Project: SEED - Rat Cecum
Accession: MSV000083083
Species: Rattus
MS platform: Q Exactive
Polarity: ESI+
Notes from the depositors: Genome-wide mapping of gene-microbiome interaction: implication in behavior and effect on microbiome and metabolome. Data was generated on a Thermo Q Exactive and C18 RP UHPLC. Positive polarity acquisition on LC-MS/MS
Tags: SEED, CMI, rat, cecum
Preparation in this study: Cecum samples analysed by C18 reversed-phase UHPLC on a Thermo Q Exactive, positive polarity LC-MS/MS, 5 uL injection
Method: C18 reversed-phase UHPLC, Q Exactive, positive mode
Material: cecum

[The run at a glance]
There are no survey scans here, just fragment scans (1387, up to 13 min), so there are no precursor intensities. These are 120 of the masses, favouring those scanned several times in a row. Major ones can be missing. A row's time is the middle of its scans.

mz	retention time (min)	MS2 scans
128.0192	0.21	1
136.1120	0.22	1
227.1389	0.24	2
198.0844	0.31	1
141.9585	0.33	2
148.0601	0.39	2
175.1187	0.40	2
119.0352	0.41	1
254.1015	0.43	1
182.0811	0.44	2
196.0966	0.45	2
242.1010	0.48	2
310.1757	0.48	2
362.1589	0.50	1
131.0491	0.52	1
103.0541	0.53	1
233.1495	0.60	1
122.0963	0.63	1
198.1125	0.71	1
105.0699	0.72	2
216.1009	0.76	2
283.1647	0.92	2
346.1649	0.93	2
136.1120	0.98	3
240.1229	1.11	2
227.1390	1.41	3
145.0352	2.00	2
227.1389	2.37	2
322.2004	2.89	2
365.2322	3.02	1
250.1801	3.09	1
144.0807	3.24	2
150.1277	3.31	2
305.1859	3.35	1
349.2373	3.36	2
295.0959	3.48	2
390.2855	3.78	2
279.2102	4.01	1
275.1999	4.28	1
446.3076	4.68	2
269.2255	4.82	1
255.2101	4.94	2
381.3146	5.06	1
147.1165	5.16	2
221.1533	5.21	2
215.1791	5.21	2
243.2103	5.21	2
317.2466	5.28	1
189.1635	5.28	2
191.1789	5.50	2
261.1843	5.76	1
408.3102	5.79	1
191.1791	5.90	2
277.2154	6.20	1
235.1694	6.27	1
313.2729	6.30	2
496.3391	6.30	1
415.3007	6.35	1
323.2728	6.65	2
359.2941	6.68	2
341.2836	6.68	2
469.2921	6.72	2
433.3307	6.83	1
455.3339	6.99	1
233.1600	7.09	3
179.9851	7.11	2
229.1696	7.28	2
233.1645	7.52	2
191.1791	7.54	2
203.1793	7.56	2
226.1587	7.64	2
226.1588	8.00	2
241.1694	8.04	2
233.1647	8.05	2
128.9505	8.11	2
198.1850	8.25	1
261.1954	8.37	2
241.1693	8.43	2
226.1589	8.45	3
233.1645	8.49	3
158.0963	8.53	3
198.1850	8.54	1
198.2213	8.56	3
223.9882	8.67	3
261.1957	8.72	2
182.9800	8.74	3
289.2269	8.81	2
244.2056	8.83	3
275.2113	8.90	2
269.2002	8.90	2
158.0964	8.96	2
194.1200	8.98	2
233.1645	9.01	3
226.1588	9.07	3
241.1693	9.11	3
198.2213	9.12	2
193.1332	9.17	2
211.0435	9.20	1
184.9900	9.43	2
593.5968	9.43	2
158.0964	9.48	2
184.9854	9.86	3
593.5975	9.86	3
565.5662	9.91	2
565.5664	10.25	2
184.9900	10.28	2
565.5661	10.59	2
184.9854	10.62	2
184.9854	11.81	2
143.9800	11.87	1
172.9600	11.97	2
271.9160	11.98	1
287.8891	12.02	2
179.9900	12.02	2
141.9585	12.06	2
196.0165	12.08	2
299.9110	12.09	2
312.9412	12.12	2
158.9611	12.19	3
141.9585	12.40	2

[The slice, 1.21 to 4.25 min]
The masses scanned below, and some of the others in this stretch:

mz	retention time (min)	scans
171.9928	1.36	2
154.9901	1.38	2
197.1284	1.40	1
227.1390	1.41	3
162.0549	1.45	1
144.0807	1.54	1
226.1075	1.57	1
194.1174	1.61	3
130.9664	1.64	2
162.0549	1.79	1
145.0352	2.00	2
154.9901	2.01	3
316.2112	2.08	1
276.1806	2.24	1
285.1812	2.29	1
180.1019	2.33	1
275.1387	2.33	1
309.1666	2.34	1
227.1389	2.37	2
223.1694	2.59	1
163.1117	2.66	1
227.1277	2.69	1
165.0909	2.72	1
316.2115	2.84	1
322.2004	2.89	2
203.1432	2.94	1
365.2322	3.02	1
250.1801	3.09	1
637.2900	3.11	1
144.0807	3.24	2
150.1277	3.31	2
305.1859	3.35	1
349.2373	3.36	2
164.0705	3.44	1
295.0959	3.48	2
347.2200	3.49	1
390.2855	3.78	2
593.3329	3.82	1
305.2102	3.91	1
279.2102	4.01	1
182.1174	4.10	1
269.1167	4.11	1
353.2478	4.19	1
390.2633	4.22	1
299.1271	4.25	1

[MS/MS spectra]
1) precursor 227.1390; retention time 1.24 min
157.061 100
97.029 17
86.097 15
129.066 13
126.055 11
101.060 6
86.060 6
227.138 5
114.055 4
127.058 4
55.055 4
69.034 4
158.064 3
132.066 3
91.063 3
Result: Tentatively pentobarbital, CCCC(C)C1(CC)C(=O)NC(=O)NC1=O (C11H18N2O3, [M+H]+). (p = 0.62).
Chance of each structure for C11H18N2O3 [M+H]+:
- pentobarbital, CCCC(C)C1(CC)C(=O)NC(=O)NC1=O, p=0.62
- Amobarbital, CCC1(CCC(C)C)C(=O)N=C(O)NC1=O, p=0.14
- 5-ethyl-5-pentan-3-yl-1,3-diazinane-2,4,6-trione, CCC(CC)C1(CC)C(=O)NC(=O)NC1=O, p=0.08
- other, p=0.16
Peaks:
- 55.055: C4H7+
- 69.034: C4H5O+
- 86.060: C4H8NO+
- 86.097: C5H12N+
- 97.029: C5H5O2+
- 101.060: C5H9O2+
- 114.055: C5H8NO2+
- 126.055: C6H8NO2+
- 129.066: C5H9N2O2+ (C6H10O lost)
- 157.061: C6H9N2O3+ (C5H10 lost)
- 227.138: C11H19N2O3+ precursor

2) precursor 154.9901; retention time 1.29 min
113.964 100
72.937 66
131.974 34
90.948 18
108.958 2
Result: Reads as inorganic or metal-containing ion. (p = 0.80)

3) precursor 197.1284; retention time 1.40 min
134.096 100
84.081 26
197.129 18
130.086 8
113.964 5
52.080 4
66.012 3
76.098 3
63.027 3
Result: [M+H]+ of C10H16N2O2, probably alpha-Amino-1H-pyrrole-1-hexanoic acid, NC(CCCCn1cccc1)C(=O)O. (p = 0.71).
Chance of each structure for C10H16N2O2 [M+H]+:
- alpha-Amino-1H-pyrrole-1-hexanoic acid, NC(CCCCn1cccc1)C(=O)O, p=0.71
- other, p=0.29
Peaks:
- 84.081: C5H10N+
- 130.086: C6H12NO2+ (C4H5N lost)
- 134.096: C9H12N+ (CH5NO2 lost)
- 197.129: C10H17N2O2+ precursor

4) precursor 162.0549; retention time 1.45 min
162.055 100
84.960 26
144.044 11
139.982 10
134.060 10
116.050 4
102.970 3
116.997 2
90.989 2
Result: Ion formula probably C9H8NO2+.

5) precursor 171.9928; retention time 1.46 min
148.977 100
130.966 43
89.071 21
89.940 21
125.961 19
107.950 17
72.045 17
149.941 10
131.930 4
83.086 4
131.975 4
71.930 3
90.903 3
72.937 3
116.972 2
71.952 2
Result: Reads as inorganic or metal-containing ion. (p = 0.80)

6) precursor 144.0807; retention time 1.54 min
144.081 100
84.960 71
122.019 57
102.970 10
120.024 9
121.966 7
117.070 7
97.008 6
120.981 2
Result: Reads as inorganic or metal-containing ion. A better scan would help confirm this. (p = 0.78)

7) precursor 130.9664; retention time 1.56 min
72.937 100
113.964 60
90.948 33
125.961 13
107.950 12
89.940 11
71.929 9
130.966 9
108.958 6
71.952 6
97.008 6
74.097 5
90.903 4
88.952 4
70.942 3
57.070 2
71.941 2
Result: Reads as inorganic or metal-containing ion. (p = 0.80)

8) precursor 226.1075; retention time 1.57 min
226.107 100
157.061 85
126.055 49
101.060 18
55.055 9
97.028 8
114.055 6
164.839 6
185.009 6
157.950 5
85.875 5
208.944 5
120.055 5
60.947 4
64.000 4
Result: Ion formula probably C11H16NO4+. A better scan would help confirm this.

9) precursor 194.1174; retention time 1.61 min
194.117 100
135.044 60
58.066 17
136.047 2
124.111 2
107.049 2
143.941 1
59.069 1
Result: Tentatively (4-carboxyphenyl)methyl-trimethylazanium, C[N+](C)(C)Cc1ccc(C(=O)O)cc1 (C11H16NO2, [M]+). (p = 0.58).
Chance of each structure for C11H16NO2 [M]+:
- (4-carboxyphenyl)methyl-trimethylazanium, C[N+](C)(C)Cc1ccc(C(=O)O)cc1, p=0.58
- (3-carboxyphenyl)methyl-trimethylazanium, C[N+](C)(C)Cc1cccc(C(=O)O)c1, p=0.06
- other, p=0.36
Peaks:
- 58.066: C3H8N+
- 135.044: C8H7O2+ (C3H9N lost)
- 194.117: C11H16NO2+ precursor

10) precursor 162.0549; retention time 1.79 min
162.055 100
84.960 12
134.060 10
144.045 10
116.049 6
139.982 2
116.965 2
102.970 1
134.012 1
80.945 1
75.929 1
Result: Ion formula probably C9H8NO2+. (p = 0.60).
Chance of each structure for C9H7NO2 [M+H]+:
- quinoline-2,6-diol, Oc1ccc2nc(O)ccc2c1, p=0.06
- Quinoline-4,8-diol, Oc1ccnc2c(O)cccc12, p=0.04
- 2,8-Quinolinediol, O=c1ccc2cccc(O)c2[nH]1, p=0.04
- 2,4-Quinolinediol, Oc1cc(O)c2ccccc2n1, p=0.04
- other, p=0.82
Peaks:
- 116.049: C8H6N+ (CH2O2 lost)
- 134.060: C8H8NO+ (CO lost)
- 144.045: C9H6NO+ (H2O lost)
- 162.055: C9H8NO2+ precursor

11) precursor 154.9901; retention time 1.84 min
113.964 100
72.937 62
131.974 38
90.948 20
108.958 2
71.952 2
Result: Reads as inorganic or metal-containing ion. (p = 0.80)

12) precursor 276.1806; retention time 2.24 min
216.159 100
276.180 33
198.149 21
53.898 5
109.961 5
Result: Ion formula C13H26NO5+; adduct and structure open. (p = 0.99).
Peaks:
- 198.149: C11H20NO2+ (C2H6O3 lost)
- 216.159: C11H22NO3+ (C2H4O2 lost)
- 276.180: C13H26NO5+ precursor

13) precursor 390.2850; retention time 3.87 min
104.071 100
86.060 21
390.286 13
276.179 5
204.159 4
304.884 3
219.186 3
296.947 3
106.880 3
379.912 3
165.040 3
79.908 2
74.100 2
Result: Tentative formulas, best first: C20H40NO6+, score 0.60. Under C20H40NO6+: assigned ions: 104.071 C4H10NO2+, 86.060 C4H8NO+. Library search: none.

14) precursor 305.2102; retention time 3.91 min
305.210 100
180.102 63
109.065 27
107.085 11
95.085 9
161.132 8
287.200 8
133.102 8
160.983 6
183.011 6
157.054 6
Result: C19H29O3+; most likely C19H28O3 as [M+H]+. No structure assigned. A better scan would help confirm this. (p = 0.81).
Chance of each structure for C19H28O3 [M+H]+:
- 14 alpha-hydroxytestosterone, CC12CCC(=O)C=C1CCC1C2CCC2(C)C(O)CCC12O, p=0.26
- 16beta,17beta-Dihydroxy-16-methylestr-4-en-3-one, CC1(O)CC2C3CCC4=CC(=O)CCC4C3CCC2(C)C1O, p=0.07
- other, p=0.67
Peaks:
- 95.085: C7H11+
- 107.085: C8H11+
- 109.065: C7H9O+
- 133.102: C10H13+
- 161.132: C12H17+
- 287.200: C19H27O2+ (H2O lost)
- 305.210: C19H29O3+ precursor

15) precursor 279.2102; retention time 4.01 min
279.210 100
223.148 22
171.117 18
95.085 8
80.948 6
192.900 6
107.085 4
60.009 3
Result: Ion formula probably C21H27+. A better scan would help confirm this. (p = 0.69).
Peaks:
- 95.085: C7H11+
- 107.085: C8H11+
- 171.117: C13H15+
- 223.148: C17H19+ (C4H8 lost)
- 279.210: C21H27+ precursor

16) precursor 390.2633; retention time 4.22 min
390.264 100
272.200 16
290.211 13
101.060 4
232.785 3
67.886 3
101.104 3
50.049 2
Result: Ion formula C23H36NO4+; adduct and structure open. (p = 0.99).
Peaks:
- 101.060: C5H9O2+
- 272.200: C18H26NO+
- 290.211: C18H28NO2+
- 390.264: C23H36NO4+ precursor

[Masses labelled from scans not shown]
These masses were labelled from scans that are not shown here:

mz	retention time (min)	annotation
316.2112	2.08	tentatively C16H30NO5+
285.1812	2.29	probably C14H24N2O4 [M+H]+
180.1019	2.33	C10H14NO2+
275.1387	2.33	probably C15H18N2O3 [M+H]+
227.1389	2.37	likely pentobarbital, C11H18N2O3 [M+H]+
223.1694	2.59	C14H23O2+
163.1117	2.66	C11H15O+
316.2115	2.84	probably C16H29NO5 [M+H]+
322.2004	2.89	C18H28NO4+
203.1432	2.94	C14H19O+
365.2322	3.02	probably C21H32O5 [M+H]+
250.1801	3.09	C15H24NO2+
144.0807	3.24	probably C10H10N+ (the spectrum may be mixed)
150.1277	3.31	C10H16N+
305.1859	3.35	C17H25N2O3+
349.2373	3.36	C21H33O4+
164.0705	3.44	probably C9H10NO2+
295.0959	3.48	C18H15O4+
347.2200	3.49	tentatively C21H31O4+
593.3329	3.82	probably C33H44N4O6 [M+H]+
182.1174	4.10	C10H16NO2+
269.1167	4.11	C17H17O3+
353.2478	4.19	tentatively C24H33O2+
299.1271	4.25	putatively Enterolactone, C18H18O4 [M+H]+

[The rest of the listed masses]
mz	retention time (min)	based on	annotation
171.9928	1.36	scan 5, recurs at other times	probably an inorganic or metal-containing ion (perhaps background, or a peak's tail)
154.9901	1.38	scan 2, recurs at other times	probably an inorganic or metal-containing ion (perhaps background, or a peak's tail)
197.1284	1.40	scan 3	likely alpha-Amino-1H-pyrrole-1-hexanoic acid, C10H16N2O2 [M+H]+
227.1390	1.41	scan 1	tentatively pentobarbital, C11H18N2O3 [M+H]+
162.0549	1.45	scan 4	tentatively C9H8NO2+
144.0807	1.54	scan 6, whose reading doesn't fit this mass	unknown
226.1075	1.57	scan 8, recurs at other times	tentatively C11H16NO4+ (perhaps background, or a peak's tail)
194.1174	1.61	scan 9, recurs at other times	tentatively (4-carboxyphenyl)methyl-trimethylazanium, C11H16NO2 [M]+, usually a lab contaminant (perhaps background, or a peak's tail)
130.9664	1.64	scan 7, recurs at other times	probably an inorganic or metal-containing ion (perhaps background, or a peak's tail)
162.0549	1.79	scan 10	tentatively C9H8NO2+
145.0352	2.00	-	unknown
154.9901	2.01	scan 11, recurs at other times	probably an inorganic or metal-containing ion (perhaps background, or a peak's tail)
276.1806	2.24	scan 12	C13H26NO5+
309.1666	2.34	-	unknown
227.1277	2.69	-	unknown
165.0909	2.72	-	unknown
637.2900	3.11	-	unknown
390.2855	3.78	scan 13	unknown
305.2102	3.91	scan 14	probably C19H28O3 [M+H]+
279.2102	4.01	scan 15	tentatively C21H27+
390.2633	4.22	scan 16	C23H36NO4+